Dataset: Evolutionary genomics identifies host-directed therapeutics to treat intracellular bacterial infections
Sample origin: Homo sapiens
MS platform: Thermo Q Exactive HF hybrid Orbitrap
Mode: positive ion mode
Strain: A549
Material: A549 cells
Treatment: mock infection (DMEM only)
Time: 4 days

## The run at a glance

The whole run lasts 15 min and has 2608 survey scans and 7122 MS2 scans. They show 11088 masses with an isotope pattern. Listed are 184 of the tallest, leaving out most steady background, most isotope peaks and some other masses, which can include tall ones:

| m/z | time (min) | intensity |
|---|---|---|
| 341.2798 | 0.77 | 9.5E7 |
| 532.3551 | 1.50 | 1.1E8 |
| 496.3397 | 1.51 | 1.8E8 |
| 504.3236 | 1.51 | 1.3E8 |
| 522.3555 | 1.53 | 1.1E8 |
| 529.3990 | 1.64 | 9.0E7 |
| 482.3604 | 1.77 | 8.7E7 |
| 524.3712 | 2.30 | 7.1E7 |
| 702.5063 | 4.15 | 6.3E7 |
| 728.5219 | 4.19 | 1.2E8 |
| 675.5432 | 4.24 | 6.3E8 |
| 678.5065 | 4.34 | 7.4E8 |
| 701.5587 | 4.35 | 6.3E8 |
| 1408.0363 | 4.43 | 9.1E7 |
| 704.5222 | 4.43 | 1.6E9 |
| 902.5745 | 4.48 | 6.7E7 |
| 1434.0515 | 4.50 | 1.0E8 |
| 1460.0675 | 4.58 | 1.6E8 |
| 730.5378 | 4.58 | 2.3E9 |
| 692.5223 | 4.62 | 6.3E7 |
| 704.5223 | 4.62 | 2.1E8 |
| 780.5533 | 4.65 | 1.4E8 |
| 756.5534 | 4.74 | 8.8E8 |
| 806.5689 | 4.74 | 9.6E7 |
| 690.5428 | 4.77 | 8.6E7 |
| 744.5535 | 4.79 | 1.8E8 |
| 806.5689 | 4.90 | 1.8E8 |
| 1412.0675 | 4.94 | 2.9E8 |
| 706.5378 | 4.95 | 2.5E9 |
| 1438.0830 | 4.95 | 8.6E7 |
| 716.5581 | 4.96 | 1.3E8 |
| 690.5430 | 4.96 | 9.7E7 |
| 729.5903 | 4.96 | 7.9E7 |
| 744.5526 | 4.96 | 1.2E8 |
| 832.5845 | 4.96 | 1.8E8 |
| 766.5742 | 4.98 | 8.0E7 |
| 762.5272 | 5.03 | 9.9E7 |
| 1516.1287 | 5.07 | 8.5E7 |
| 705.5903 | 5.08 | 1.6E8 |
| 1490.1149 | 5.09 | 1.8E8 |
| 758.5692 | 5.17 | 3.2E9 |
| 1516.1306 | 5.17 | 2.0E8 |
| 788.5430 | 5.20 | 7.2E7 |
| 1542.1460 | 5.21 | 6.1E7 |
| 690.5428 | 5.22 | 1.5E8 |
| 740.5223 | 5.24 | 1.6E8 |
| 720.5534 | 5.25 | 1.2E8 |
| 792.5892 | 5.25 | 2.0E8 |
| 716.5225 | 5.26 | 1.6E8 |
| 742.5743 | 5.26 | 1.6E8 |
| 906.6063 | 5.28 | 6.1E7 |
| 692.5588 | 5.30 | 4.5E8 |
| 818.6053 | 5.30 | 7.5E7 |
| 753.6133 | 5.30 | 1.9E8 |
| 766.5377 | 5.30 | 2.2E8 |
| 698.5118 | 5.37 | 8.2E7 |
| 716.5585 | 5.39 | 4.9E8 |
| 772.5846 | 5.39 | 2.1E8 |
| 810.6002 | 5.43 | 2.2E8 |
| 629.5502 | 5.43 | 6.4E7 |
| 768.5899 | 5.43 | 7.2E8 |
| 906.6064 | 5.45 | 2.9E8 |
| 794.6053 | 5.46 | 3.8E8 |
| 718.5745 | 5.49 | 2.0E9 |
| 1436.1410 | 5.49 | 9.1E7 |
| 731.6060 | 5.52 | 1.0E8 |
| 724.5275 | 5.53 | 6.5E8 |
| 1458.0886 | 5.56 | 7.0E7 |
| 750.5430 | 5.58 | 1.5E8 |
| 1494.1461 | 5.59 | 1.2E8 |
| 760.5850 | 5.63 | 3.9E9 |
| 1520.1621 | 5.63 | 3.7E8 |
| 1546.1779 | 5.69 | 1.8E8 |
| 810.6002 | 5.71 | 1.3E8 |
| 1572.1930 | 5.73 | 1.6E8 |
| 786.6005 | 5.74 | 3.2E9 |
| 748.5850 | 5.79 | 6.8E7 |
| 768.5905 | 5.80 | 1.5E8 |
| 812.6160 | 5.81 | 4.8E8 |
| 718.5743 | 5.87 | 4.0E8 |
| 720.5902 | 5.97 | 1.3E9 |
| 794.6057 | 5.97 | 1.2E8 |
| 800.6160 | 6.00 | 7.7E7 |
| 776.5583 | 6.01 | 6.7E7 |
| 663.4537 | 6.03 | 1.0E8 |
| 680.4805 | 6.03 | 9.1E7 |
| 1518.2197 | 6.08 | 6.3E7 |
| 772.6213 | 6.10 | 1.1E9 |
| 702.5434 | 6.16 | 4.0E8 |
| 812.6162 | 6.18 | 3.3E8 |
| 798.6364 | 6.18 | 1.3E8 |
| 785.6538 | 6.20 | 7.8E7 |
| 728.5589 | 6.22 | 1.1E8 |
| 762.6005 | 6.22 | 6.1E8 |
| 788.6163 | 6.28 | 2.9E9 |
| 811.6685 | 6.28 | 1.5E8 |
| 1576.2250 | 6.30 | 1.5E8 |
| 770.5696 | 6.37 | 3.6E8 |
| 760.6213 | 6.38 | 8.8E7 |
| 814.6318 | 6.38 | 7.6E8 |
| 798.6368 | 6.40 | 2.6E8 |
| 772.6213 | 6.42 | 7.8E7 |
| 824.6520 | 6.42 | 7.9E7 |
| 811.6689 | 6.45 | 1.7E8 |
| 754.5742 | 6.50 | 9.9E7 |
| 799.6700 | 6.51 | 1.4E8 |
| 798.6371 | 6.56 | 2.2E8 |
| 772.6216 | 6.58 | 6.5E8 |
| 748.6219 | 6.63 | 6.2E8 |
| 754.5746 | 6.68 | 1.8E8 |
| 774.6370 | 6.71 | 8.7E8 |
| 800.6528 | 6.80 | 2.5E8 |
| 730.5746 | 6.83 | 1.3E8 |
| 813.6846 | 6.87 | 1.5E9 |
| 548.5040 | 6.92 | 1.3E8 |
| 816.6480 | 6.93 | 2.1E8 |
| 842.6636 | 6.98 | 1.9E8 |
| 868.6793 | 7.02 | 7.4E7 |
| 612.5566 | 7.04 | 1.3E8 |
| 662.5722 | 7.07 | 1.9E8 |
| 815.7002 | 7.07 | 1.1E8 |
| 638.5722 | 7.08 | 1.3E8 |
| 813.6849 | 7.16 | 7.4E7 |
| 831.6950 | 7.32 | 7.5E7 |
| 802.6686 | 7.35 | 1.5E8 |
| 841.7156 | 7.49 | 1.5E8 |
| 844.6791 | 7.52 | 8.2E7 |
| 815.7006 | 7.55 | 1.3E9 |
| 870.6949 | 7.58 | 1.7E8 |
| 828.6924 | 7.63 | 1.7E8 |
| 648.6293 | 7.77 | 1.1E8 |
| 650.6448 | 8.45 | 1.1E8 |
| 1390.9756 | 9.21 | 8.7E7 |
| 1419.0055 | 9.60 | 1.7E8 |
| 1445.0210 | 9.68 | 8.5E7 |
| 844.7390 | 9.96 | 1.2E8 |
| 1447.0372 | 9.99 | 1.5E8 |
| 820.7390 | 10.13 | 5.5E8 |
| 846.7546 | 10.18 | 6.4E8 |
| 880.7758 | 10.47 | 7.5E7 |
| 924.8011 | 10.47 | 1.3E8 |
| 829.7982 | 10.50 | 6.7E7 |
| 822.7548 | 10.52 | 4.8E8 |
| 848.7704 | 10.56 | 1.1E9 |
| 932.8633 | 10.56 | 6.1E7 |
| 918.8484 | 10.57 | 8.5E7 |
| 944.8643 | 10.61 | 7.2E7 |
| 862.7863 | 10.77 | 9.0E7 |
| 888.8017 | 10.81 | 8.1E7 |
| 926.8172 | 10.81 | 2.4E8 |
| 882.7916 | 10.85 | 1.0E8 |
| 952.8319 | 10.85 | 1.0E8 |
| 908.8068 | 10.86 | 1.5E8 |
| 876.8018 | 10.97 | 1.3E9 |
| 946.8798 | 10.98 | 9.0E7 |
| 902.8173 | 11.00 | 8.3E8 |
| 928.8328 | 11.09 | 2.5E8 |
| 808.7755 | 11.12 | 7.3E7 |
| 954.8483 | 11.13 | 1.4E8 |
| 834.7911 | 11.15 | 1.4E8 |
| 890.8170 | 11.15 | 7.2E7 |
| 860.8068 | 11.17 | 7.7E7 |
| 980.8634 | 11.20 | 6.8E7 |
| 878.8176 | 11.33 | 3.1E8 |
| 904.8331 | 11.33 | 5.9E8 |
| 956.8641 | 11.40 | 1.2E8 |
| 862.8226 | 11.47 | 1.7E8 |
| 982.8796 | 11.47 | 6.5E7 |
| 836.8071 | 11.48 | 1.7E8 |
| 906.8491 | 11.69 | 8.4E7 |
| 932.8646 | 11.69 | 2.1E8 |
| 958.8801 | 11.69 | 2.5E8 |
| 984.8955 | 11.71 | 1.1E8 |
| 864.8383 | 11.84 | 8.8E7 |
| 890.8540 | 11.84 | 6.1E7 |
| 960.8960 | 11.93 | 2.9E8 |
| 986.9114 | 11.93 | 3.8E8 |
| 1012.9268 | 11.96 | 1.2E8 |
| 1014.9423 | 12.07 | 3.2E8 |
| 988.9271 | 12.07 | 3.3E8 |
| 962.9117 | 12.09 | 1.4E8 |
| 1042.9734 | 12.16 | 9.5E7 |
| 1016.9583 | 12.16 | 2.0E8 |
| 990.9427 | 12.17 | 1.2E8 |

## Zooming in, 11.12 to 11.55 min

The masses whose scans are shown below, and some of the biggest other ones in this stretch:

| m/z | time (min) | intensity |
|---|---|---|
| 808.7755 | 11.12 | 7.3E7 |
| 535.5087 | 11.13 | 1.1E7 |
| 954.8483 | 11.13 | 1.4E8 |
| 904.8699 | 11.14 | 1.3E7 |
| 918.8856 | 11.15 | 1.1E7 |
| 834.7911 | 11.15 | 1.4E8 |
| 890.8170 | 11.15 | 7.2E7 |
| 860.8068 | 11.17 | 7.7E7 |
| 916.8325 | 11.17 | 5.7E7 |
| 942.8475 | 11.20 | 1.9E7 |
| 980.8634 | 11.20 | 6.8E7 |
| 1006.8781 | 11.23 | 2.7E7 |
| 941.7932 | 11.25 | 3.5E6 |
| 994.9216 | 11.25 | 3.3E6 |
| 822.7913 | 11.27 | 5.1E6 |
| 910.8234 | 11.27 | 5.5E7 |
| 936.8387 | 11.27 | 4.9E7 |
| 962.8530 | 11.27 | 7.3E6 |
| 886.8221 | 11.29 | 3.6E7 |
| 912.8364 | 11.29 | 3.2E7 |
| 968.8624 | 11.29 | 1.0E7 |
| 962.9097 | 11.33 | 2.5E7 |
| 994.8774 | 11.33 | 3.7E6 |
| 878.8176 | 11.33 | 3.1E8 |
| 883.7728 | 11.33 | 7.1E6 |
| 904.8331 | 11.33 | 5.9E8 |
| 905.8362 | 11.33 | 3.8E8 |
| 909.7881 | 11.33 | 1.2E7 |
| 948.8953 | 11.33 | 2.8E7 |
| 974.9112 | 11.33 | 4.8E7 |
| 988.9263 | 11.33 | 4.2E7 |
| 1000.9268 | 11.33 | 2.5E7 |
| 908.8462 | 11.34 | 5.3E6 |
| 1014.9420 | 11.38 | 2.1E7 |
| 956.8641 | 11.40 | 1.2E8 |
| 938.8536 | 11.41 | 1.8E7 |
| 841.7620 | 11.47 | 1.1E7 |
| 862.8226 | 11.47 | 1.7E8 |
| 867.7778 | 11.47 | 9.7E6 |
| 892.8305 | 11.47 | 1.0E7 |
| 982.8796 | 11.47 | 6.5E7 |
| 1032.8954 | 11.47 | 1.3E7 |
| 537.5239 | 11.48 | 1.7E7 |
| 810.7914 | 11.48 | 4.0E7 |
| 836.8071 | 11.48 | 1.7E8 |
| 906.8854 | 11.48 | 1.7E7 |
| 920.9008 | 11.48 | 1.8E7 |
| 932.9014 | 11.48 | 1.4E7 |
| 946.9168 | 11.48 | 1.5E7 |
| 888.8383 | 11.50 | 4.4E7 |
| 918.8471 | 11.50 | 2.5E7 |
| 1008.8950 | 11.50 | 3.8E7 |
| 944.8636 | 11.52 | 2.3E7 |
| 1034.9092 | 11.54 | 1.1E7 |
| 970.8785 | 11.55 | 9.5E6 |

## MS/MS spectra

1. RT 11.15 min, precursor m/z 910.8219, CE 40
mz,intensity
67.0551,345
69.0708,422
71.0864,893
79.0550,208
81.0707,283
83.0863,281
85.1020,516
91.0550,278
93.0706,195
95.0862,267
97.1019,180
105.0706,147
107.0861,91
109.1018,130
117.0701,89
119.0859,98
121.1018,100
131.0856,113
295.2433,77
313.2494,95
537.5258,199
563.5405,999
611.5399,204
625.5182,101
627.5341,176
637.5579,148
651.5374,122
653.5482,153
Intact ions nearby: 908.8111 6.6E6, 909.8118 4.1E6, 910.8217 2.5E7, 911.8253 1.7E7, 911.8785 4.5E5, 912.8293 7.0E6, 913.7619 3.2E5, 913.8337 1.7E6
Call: Best ion formula, uncertain: C59H108NO5+. Confidence 0.52.
Peak assignments: m/z 637.5579 C43H73O3+; m/z 537.5258 C35H69O3+; m/z 295.2433 C22H31+; m/z 131.0856 C10H11+; m/z 121.1018 C9H13+; m/z 119.0859 C9H11+; m/z 117.0701 C9H9+; m/z 109.1018 C8H13+; m/z 107.0861 C8H11+; m/z 105.0706 C8H9+; m/z 97.1019 C7H13+; m/z 95.0862 C7H11+; m/z 93.0706 C7H9+; m/z 91.0550 C7H7+; m/z 85.1020 C6H13+; m/z 83.0863 C6H11+; m/z 81.0707 C6H9+; m/z 79.0550 C6H7+; m/z 71.0864 C5H11+; m/z 69.0708 C5H9+; m/z 67.0551 C5H7+

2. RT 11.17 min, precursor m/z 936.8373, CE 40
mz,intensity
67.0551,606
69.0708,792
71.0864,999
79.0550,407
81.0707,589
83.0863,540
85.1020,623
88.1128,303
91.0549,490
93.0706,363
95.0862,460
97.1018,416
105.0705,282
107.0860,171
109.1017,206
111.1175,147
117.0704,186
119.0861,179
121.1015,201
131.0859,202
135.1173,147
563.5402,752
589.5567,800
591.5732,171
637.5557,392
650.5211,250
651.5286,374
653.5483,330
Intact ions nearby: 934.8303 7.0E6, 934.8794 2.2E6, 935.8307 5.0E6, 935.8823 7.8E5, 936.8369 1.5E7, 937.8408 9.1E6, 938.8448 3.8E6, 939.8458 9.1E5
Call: Best ion formula, uncertain: C61H110NO5+. Confidence 0.72.
Peak assignments: m/z 591.5732 C39H75O3+; m/z 135.1173 C10H15+; m/z 131.0859 C10H11+; m/z 121.1015 C9H13+; m/z 119.0861 C9H11+; m/z 117.0704 C9H9+; m/z 111.1175 C8H15+; m/z 109.1017 C8H13+; m/z 107.0860 C8H11+; m/z 105.0705 C8H9+; m/z 97.1018 C7H13+; m/z 95.0862 C7H11+; m/z 93.0706 C7H9+; m/z 91.0549 C7H7+; m/z 85.1020 C6H13+; m/z 83.0863 C6H11+; m/z 81.0707 C6H9+; m/z 79.0550 C6H7+; m/z 71.0864 C5H11+; m/z 69.0708 C5H9+; m/z 67.0551 C5H7+

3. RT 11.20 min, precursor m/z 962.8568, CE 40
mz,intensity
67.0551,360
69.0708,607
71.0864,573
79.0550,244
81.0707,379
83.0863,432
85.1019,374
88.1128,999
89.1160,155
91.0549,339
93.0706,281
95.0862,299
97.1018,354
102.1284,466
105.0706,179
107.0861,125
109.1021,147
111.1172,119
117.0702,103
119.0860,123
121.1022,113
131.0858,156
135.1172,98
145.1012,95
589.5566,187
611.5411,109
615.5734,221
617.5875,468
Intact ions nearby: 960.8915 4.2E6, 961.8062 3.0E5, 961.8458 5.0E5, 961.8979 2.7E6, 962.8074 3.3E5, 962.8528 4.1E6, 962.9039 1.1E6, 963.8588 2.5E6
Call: Best ion formula, uncertain: C63H112NO5+. Confidence 0.56.
Peak assignments: m/z 615.5734 C41H75O3+; m/z 145.1012 C11H13+; m/z 135.1172 C10H15+; m/z 131.0858 C10H11+; m/z 121.1022 C9H13+; m/z 119.0860 C9H11+; m/z 117.0702 C9H9+; m/z 111.1172 C8H15+; m/z 109.1021 C8H13+; m/z 107.0861 C8H11+; m/z 105.0706 C8H9+; m/z 97.1018 C7H13+; m/z 95.0862 C7H11+; m/z 93.0706 C7H9+; m/z 91.0549 C7H7+; m/z 85.1019 C6H13+; m/z 83.0863 C6H11+; m/z 81.0707 C6H9+; m/z 79.0550 C6H7+; m/z 71.0864 C5H11+; m/z 69.0708 C5H9+; m/z 67.0551 C5H7+

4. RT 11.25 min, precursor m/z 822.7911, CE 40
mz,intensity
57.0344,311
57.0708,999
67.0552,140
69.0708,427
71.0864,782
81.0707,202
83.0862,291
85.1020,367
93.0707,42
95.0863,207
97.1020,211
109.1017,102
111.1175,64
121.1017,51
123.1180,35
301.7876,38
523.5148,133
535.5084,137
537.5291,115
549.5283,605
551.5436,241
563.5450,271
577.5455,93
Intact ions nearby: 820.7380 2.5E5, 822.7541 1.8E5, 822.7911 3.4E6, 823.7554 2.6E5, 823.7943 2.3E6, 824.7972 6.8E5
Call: Best ion formula, uncertain: C52H104NO5+. Confidence 0.52.
Peak assignments: m/z 563.5450 C37H71O3+; m/z 551.5436 C36H71O3+; m/z 549.5283 C36H69O3+; m/z 537.5291 C35H69O3+; m/z 121.1017 C9H13+; m/z 111.1175 C8H15+; m/z 109.1017 C8H13+; m/z 97.1020 C7H13+; m/z 95.0863 C7H11+; m/z 93.0707 C7H9+; m/z 85.1020 C6H13+; m/z 83.0862 C6H11+; m/z 81.0707 C6H9+; m/z 71.0864 C5H11+; m/z 69.0708 C5H9+; m/z 67.0552 C5H7+; m/z 57.0708 C4H9+; m/z 57.0344 C3H5O+

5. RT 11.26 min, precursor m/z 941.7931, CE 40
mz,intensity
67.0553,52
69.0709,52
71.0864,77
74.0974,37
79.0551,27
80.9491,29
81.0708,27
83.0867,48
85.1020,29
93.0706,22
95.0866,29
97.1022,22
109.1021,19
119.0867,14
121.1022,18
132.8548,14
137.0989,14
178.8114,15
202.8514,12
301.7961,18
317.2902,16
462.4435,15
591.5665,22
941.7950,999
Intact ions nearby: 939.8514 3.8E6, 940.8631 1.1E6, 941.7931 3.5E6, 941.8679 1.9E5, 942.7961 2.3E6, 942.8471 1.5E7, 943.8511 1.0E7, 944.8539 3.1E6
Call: Best ion formula, uncertain: C61H106NaO5+.
Peak assignments: m/z 941.7950 C61H106NaO5+ (precursor); m/z 121.1022 C9H13+; m/z 119.0867 C9H11+; m/z 109.1021 C8H13+; m/z 97.1022 C7H13+; m/z 95.0866 C7H11+; m/z 93.0706 C7H9+; m/z 85.1020 C6H13+; m/z 83.0867 C6H11+; m/z 81.0708 C6H9+; m/z 79.0551 C6H7+; m/z 71.0864 C5H11+; m/z 69.0709 C5H9+; m/z 67.0553 C5H7+

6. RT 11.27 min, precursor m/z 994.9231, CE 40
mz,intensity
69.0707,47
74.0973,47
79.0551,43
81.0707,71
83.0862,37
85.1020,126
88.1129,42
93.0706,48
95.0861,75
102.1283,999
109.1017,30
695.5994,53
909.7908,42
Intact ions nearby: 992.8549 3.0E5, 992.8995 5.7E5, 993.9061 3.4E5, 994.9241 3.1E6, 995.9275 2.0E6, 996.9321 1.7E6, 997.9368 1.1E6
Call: Fragments with one fitting formula: 102.1283 C6H16N+, 95.0861 C7H11+, 85.1020 C6H13+, 81.0707 C6H9+.

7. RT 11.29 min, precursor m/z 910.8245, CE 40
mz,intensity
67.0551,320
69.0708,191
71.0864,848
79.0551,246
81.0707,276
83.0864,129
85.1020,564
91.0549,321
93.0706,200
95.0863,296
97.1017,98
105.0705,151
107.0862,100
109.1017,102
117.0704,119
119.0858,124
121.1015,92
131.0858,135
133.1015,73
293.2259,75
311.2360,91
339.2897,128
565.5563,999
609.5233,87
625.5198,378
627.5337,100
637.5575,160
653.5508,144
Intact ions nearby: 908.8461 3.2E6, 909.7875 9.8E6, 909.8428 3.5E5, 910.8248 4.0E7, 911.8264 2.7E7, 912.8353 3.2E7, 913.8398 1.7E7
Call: Best ion formula, uncertain: C59H108NO5+. Confidence 0.65.
Peak assignments: m/z 637.5575 C43H73O3+; m/z 133.1015 C10H13+; m/z 131.0858 C10H11+; m/z 121.1015 C9H13+; m/z 119.0858 C9H11+; m/z 117.0704 C9H9+; m/z 109.1017 C8H13+; m/z 107.0862 C8H11+; m/z 105.0705 C8H9+; m/z 97.1017 C7H13+; m/z 95.0863 C7H11+; m/z 93.0706 C7H9+; m/z 91.0549 C7H7+; m/z 85.1020 C6H13+; m/z 83.0864 C6H11+; m/z 81.0707 C6H9+; m/z 79.0551 C6H7+; m/z 71.0864 C5H11+; m/z 69.0708 C5H9+; m/z 67.0551 C5H7+

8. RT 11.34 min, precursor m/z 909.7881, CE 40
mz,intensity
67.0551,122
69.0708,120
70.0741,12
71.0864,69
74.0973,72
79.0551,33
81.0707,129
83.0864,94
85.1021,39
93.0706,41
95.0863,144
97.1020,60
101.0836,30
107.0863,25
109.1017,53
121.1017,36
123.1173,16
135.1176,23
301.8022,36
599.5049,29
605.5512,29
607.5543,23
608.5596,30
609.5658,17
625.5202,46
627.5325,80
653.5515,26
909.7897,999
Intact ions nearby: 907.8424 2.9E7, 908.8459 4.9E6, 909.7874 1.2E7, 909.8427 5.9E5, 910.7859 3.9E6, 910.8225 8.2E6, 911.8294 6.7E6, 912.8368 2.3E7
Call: Likely formula C57H106O6 ([M+Na]+, ion C57H106NaO6+). Confidence 0.91.
Peak assignments: m/z 909.7897 C57H106NaO6+ (precursor); m/z 653.5515 C41H74NaO4+; m/z 625.5202 C39H70NaO4+; m/z 609.5658 C42H73O2+; m/z 605.5512 C37H74NaO4+; m/z 135.1176 C10H15+; m/z 123.1173 C9H15+; m/z 121.1017 C9H13+; m/z 109.1017 C8H13+; m/z 107.0863 C8H11+; m/z 97.1020 C7H13+; m/z 95.0863 C7H11+; m/z 93.0706 C7H9+; m/z 85.1021 C6H13+; m/z 83.0864 C6H11+; m/z 81.0707 C6H9+; m/z 79.0551 C6H7+; m/z 71.0864 C5H11+; m/z 69.0708 C5H9+; m/z 67.0551 C5H7+

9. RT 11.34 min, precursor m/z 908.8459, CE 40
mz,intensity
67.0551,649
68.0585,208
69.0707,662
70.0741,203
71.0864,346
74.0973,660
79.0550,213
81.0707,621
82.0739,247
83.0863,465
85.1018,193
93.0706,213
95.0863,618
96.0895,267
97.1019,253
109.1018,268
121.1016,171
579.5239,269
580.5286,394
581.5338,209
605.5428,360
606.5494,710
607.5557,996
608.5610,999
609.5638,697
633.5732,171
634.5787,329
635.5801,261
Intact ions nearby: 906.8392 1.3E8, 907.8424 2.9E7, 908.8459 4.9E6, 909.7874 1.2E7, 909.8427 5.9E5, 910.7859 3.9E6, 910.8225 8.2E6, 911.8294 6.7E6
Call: Fragments with one fitting formula: 121.1016 C9H13+, 109.1018 C8H13+, 97.1019 C7H13+, 95.0863 C7H11+, 93.0706 C7H9+, 85.1018 C6H13+, 83.0863 C6H11+, 81.0707 C6H9+, 79.0550 C6H7+, 74.0973 C4H12N+, 71.0864 C5H11+, 69.0707 C5H9+, 67.0551 C5H7+.

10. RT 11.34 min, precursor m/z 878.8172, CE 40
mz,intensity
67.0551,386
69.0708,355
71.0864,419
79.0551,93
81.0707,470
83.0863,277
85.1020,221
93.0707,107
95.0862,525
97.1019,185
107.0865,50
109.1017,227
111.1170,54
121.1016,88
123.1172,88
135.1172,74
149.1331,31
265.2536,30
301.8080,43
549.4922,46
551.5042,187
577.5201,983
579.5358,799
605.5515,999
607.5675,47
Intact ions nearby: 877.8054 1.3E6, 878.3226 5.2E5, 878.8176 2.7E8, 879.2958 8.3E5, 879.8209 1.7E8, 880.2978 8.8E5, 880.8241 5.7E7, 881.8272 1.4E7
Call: Level 3: TG 52:1 | C55H104O6 | [M+NH4]+.
Peak assignments: m/z 607.5675 C39H75O4+; m/z 549.4922 C35H65O4+; m/z 135.1172 C10H15+; m/z 123.1172 C9H15+; m/z 121.1016 C9H13+; m/z 111.1170 C8H15+; m/z 109.1017 C8H13+; m/z 107.0865 C8H11+; m/z 97.1019 C7H13+; m/z 95.0862 C7H11+; m/z 93.0707 C7H9+; m/z 85.1020 C6H13+; m/z 83.0863 C6H11+; m/z 81.0707 C6H9+; m/z 79.0551 C6H7+; m/z 71.0864 C5H11+; m/z 69.0708 C5H9+; m/z 67.0551 C5H7+

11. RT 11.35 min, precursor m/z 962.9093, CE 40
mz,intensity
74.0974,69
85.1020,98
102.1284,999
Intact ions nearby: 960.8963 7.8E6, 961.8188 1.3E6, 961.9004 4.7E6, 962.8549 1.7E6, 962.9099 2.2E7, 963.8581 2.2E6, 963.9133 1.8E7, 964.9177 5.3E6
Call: Best ion formula, uncertain: C61H120NO6+. A better scan would help confirm this. Confidence 0.83.
Peak assignments: m/z 85.1020 C6H13+

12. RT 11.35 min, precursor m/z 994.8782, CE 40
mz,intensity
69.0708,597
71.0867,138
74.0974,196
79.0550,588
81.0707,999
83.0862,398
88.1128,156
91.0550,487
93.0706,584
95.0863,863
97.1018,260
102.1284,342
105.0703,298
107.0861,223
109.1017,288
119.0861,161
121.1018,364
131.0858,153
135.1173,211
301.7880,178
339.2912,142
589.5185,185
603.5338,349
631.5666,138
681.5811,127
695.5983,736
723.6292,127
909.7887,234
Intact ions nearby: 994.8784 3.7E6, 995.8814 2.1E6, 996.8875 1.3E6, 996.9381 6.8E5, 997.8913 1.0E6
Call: The ion is best explained as C64H116NO6+.
Peak assignments: m/z 339.2912 C21H39O3+; m/z 135.1173 C10H15+; m/z 131.0858 C10H11+; m/z 121.1018 C9H13+; m/z 119.0861 C9H11+; m/z 109.1017 C8H13+; m/z 107.0861 C8H11+; m/z 105.0703 C8H9+; m/z 102.1284 C6H16N+; m/z 97.1018 C7H13+; m/z 95.0863 C7H11+; m/z 93.0706 C7H9+; m/z 91.0550 C7H7+; m/z 88.1128 C5H14N+; m/z 83.0862 C6H11+; m/z 81.0707 C6H9+; m/z 79.0550 C6H7+; m/z 74.0974 C4H12N+; m/z 71.0867 C5H11+; m/z 69.0708 C5H9+

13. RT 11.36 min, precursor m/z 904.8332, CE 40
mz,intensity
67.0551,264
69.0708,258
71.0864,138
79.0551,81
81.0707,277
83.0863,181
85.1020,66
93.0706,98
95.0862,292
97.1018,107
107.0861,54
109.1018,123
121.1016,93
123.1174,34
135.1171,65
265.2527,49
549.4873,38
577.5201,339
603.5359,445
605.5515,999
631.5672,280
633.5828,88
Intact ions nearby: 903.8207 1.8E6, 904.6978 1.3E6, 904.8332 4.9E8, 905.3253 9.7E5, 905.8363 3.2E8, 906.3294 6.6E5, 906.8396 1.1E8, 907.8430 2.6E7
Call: Comes out with scan 8, and the two masses fit one molecule, C57H106O6, as [M+Na]+ there and [M+NH4]+ here. [M+NH4]+ of TG 54:2, C57H106O6 (rule-based lipid annotation).
Peak assignments: m/z 135.1171 C10H15+; m/z 121.1016 C9H13+; m/z 109.1018 C8H13+; m/z 107.0861 C8H11+; m/z 97.1018 C7H13+; m/z 95.0862 C7H11+; m/z 93.0706 C7H9+; m/z 85.1020 C6H13+; m/z 83.0863 C6H11+; m/z 81.0707 C6H9+; m/z 79.0551 C6H7+; m/z 71.0864 C5H11+; m/z 69.0708 C5H9+; m/z 67.0551 C5H7+

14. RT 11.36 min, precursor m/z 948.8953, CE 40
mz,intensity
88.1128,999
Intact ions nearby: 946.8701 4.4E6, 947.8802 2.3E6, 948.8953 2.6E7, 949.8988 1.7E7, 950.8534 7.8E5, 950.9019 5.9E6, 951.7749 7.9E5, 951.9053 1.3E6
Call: Best ion formula, uncertain: C60H118NO6+. Confidence 0.89.

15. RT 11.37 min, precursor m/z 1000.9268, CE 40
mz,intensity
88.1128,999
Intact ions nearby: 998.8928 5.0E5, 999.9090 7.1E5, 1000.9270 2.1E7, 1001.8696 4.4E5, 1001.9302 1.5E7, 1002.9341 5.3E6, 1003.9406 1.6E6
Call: Best ion formula, uncertain: C64H122NO6+. Confidence 0.67.

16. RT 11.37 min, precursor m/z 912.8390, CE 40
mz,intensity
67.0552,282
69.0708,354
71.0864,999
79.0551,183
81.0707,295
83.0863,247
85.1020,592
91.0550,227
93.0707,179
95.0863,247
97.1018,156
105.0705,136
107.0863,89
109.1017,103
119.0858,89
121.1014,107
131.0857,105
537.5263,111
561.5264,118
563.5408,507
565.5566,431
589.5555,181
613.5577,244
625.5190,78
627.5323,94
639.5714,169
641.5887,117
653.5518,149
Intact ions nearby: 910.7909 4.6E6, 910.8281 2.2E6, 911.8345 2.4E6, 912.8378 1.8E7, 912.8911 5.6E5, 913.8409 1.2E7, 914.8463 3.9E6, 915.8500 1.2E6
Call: Best ion formula, uncertain: C59H110NO5+. Confidence 0.54.
Peak assignments: m/z 641.5887 C43H77O3+; m/z 613.5577 C41H73O3+; m/z 561.5264 C37H69O3+; m/z 537.5263 C35H69O3+; m/z 131.0857 C10H11+; m/z 121.1014 C9H13+; m/z 119.0858 C9H11+; m/z 109.1017 C8H13+; m/z 107.0863 C8H11+; m/z 105.0705 C8H9+; m/z 97.1018 C7H13+; m/z 95.0863 C7H11+; m/z 93.0707 C7H9+; m/z 91.0550 C7H7+; m/z 85.1020 C6H13+; m/z 83.0863 C6H11+; m/z 81.0707 C6H9+; m/z 79.0551 C6H7+; m/z 71.0864 C5H11+; m/z 69.0708 C5H9+; m/z 67.0552 C5H7+

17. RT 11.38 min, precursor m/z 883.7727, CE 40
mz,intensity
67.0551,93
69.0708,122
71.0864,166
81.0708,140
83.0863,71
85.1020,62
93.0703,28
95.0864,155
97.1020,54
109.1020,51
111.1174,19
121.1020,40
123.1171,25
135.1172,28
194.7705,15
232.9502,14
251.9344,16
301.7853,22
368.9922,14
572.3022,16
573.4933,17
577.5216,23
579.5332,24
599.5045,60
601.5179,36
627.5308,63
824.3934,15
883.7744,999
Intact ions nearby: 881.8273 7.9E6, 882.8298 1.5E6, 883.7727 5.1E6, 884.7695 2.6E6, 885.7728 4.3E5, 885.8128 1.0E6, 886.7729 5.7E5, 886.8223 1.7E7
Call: Appears at about the same time as scan 10, and together they fit one molecule, C55H104O6, as [M+NH4]+ there and [M+Na]+ here. That would make the ion C55H104NaO6+.
Peak assignments: m/z 883.7744 C55H104NaO6+ (precursor); m/z 599.5045 C37H68NaO4+; m/z 135.1172 C10H15+; m/z 123.1171 C9H15+; m/z 121.1020 C9H13+; m/z 111.1174 C8H15+; m/z 109.1020 C8H13+; m/z 97.1020 C7H13+; m/z 95.0864 C7H11+; m/z 93.0703 C7H9+; m/z 85.1020 C6H13+; m/z 83.0863 C6H11+; m/z 81.0708 C6H9+; m/z 71.0864 C5H11+; m/z 69.0708 C5H9+; m/z 67.0551 C5H7+

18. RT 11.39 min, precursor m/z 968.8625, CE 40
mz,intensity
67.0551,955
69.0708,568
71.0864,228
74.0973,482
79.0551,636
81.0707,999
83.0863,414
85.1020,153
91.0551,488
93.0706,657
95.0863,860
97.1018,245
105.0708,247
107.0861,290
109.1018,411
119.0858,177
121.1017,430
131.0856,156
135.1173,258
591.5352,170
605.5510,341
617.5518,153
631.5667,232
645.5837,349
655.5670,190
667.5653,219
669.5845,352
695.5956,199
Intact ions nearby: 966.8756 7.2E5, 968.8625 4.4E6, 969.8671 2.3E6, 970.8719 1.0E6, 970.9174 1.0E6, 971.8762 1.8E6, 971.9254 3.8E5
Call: Best ion formula, uncertain: C60H115NNaO6+. Another ion of the same compound would help confirm this. Confidence 0.81.
Peak assignments: m/z 669.5845 C42H78NaO4+; m/z 667.5653 C42H76NaO4+; m/z 655.5670 C41H76NaO4+; m/z 631.5667 C39H76NaO4+; m/z 605.5510 C37H74NaO4+; m/z 591.5352 C36H72NaO4+; m/z 135.1173 C10H15+; m/z 131.0856 C10H11+; m/z 121.1017 C9H13+; m/z 119.0858 C9H11+; m/z 109.1018 C8H13+; m/z 107.0861 C8H11+; m/z 105.0708 C8H9+; m/z 97.1018 C7H13+; m/z 95.0863 C7H11+; m/z 93.0706 C7H9+; m/z 91.0551 C7H7+; m/z 85.1020 C6H13+; m/z 83.0863 C6H11+; m/z 81.0707 C6H9+; m/z 79.0551 C6H7+; m/z 74.0973 C4H12N+; m/z 71.0864 C5H11+; m/z 69.0708 C5H9+; m/z 67.0551 C5H7+

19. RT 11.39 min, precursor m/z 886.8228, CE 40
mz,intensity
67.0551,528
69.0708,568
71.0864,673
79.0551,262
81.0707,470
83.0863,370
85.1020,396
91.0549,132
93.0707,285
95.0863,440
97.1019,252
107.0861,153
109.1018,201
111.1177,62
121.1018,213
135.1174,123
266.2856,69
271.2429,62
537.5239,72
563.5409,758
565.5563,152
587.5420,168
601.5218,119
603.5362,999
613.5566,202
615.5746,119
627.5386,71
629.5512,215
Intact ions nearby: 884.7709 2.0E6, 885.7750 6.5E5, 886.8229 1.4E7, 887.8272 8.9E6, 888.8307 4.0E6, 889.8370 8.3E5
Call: Best ion formula, uncertain: C57H108NO5+.
Peak assignments: m/z 615.5746 C41H75O3+; m/z 603.5362 C39H71O4+; m/z 601.5218 C39H69O4+; m/z 587.5420 C39H71O3+; m/z 271.2429 C20H31+; m/z 266.2856 C18H36N+; m/z 135.1174 C10H15+; m/z 121.1018 C9H13+; m/z 111.1177 C8H15+; m/z 109.1018 C8H13+; m/z 107.0861 C8H11+; m/z 97.1019 C7H13+; m/z 95.0863 C7H11+; m/z 93.0707 C7H9+; m/z 91.0549 C7H7+; m/z 85.1020 C6H13+; m/z 83.0863 C6H11+; m/z 81.0707 C6H9+; m/z 79.0551 C6H7+; m/z 71.0864 C5H11+; m/z 69.0708 C5H9+; m/z 67.0551 C5H7+

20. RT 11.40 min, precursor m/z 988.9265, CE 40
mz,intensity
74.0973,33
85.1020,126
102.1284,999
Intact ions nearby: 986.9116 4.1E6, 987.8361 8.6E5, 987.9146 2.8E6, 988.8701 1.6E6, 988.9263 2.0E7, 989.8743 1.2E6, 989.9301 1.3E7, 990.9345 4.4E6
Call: Best ion formula, uncertain: C63H122NO6+. Confidence 0.84.
Peak assignments: m/z 85.1020 C6H13+

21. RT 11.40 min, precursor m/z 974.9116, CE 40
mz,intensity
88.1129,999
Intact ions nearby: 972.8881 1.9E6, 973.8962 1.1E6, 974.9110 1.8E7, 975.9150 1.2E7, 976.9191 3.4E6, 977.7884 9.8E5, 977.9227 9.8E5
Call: Best ion formula, uncertain: C62H120NO6+. Confidence 0.82.

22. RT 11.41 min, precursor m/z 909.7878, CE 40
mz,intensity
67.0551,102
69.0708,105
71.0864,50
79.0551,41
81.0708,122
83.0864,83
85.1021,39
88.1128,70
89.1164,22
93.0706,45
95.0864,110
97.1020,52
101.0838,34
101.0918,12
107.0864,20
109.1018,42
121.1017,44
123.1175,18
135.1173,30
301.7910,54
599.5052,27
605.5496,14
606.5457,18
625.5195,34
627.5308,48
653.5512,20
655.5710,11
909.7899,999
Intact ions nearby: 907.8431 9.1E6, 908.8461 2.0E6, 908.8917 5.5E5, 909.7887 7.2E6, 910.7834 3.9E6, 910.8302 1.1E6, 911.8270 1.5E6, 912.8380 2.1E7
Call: Comes out with scan 13, and together they fit one molecule, C57H106O6, as [M+NH4]+ there and [M+Na]+ here. The ion is then C57H106NaO6+.
Peak assignments: m/z 909.7899 C57H106NaO6+ (precursor); m/z 655.5710 C43H75O4+; m/z 653.5512 C41H74NaO4+; m/z 625.5195 C39H70NaO4+; m/z 605.5496 C37H74NaO4+; m/z 135.1173 C10H15+; m/z 123.1175 C9H15+; m/z 121.1017 C9H13+; m/z 109.1018 C8H13+; m/z 107.0864 C8H11+; m/z 97.1020 C7H13+; m/z 95.0864 C7H11+; m/z 93.0706 C7H9+; m/z 85.1021 C6H13+; m/z 83.0864 C6H11+; m/z 81.0708 C6H9+; m/z 79.0551 C6H7+; m/z 71.0864 C5H11+; m/z 69.0708 C5H9+; m/z 67.0551 C5H7+

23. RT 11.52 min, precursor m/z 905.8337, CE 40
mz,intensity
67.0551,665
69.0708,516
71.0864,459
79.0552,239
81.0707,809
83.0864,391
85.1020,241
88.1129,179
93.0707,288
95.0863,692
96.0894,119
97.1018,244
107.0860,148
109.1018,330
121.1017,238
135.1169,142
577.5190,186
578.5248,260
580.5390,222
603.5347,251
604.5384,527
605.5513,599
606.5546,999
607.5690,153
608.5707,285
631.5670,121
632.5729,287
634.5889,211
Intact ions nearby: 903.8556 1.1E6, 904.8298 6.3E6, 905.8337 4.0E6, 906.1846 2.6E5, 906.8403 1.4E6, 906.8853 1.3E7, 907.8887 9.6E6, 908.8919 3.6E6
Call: Composition C57H110NO6+; not identified further. Confidence 0.98. Likely class: Glycerolipids. The selected precursor is its M+1 isotope peak.

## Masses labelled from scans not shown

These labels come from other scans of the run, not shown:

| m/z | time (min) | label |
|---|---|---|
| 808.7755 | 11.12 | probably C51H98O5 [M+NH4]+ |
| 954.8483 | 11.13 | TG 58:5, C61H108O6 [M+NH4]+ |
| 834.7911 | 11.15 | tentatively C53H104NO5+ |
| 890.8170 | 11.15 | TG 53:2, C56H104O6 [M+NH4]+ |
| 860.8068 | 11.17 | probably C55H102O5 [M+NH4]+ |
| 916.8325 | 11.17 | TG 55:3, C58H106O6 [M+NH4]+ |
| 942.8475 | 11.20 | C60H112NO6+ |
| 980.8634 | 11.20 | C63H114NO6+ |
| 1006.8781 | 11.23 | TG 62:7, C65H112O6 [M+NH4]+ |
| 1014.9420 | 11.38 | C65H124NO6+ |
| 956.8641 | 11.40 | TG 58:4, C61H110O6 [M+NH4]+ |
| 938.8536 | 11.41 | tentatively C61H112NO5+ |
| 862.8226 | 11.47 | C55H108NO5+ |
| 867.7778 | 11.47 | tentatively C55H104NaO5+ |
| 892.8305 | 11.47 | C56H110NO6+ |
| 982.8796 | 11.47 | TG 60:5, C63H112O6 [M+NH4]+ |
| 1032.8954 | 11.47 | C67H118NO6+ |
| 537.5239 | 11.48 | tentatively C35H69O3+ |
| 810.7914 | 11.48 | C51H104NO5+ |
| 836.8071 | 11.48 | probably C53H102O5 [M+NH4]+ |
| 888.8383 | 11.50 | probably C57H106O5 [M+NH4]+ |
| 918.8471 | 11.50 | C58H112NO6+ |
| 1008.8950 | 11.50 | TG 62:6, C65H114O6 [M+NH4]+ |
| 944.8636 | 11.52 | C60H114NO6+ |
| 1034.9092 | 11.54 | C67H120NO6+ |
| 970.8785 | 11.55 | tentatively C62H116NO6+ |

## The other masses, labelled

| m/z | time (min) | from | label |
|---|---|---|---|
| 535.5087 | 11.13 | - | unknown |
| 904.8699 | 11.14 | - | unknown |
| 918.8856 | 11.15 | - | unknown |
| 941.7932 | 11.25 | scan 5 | tentatively C61H106NaO5+ |
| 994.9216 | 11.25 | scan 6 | unknown |
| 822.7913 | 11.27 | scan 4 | tentatively C52H104NO5+ |
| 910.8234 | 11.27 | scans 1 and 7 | tentatively C59H108NO5+ |
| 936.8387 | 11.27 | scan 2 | tentatively C61H110NO5+ |
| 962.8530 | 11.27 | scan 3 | tentatively C63H112NO5+ |
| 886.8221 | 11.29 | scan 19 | tentatively C57H108NO5+ |
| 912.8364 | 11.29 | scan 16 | tentatively C59H110NO5+ |
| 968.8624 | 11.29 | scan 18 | tentatively C60H115NNaO6+ |
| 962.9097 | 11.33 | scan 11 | tentatively C61H120NO6+ |
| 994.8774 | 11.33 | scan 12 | C64H116NO6+ |
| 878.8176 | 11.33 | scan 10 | TG 52:1, C55H104O6 [M+NH4]+ |
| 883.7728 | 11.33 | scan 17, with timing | probably [M+Na]+ of the molecule that gives 878.8176 (TG 52:1) |
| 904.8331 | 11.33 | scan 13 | TG 54:2, C57H106O6 [M+NH4]+ |
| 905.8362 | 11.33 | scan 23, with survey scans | probably an isotope peak of 904.8331 |
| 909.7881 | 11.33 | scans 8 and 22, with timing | probably [M+Na]+ of the molecule that gives 904.8331 (TG 54:2) |
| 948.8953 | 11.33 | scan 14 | tentatively C60H118NO6+ |
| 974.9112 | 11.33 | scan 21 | tentatively C62H120NO6+ |
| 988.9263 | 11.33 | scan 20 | tentatively C63H122NO6+ |
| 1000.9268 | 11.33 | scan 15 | tentatively C64H122NO6+ |
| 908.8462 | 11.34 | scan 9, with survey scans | probably an isotope peak of 904.8331 |
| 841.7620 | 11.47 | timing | probably [M+Na]+ of the molecule that gives 836.8071 (C53H102O5) |
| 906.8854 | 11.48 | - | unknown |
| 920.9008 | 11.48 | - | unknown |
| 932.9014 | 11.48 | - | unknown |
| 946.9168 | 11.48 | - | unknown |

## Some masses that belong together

- At 11.33 min, 2 masses probably come from one molecule, TG 54:2 (C57H106O6): 904.8331 [M+NH4]+ and 909.7881 [M+Na]+.
- At 11.33 min, 2 masses probably come from one molecule, TG 52:1 (C55H104O6): 878.8176 [M+NH4]+ and 883.7728 [M+Na]+.
- At 11.48 min, 2 masses probably come from one molecule, C53H102O5: 836.8071 [M+NH4]+ and 841.7620 [M+Na]+.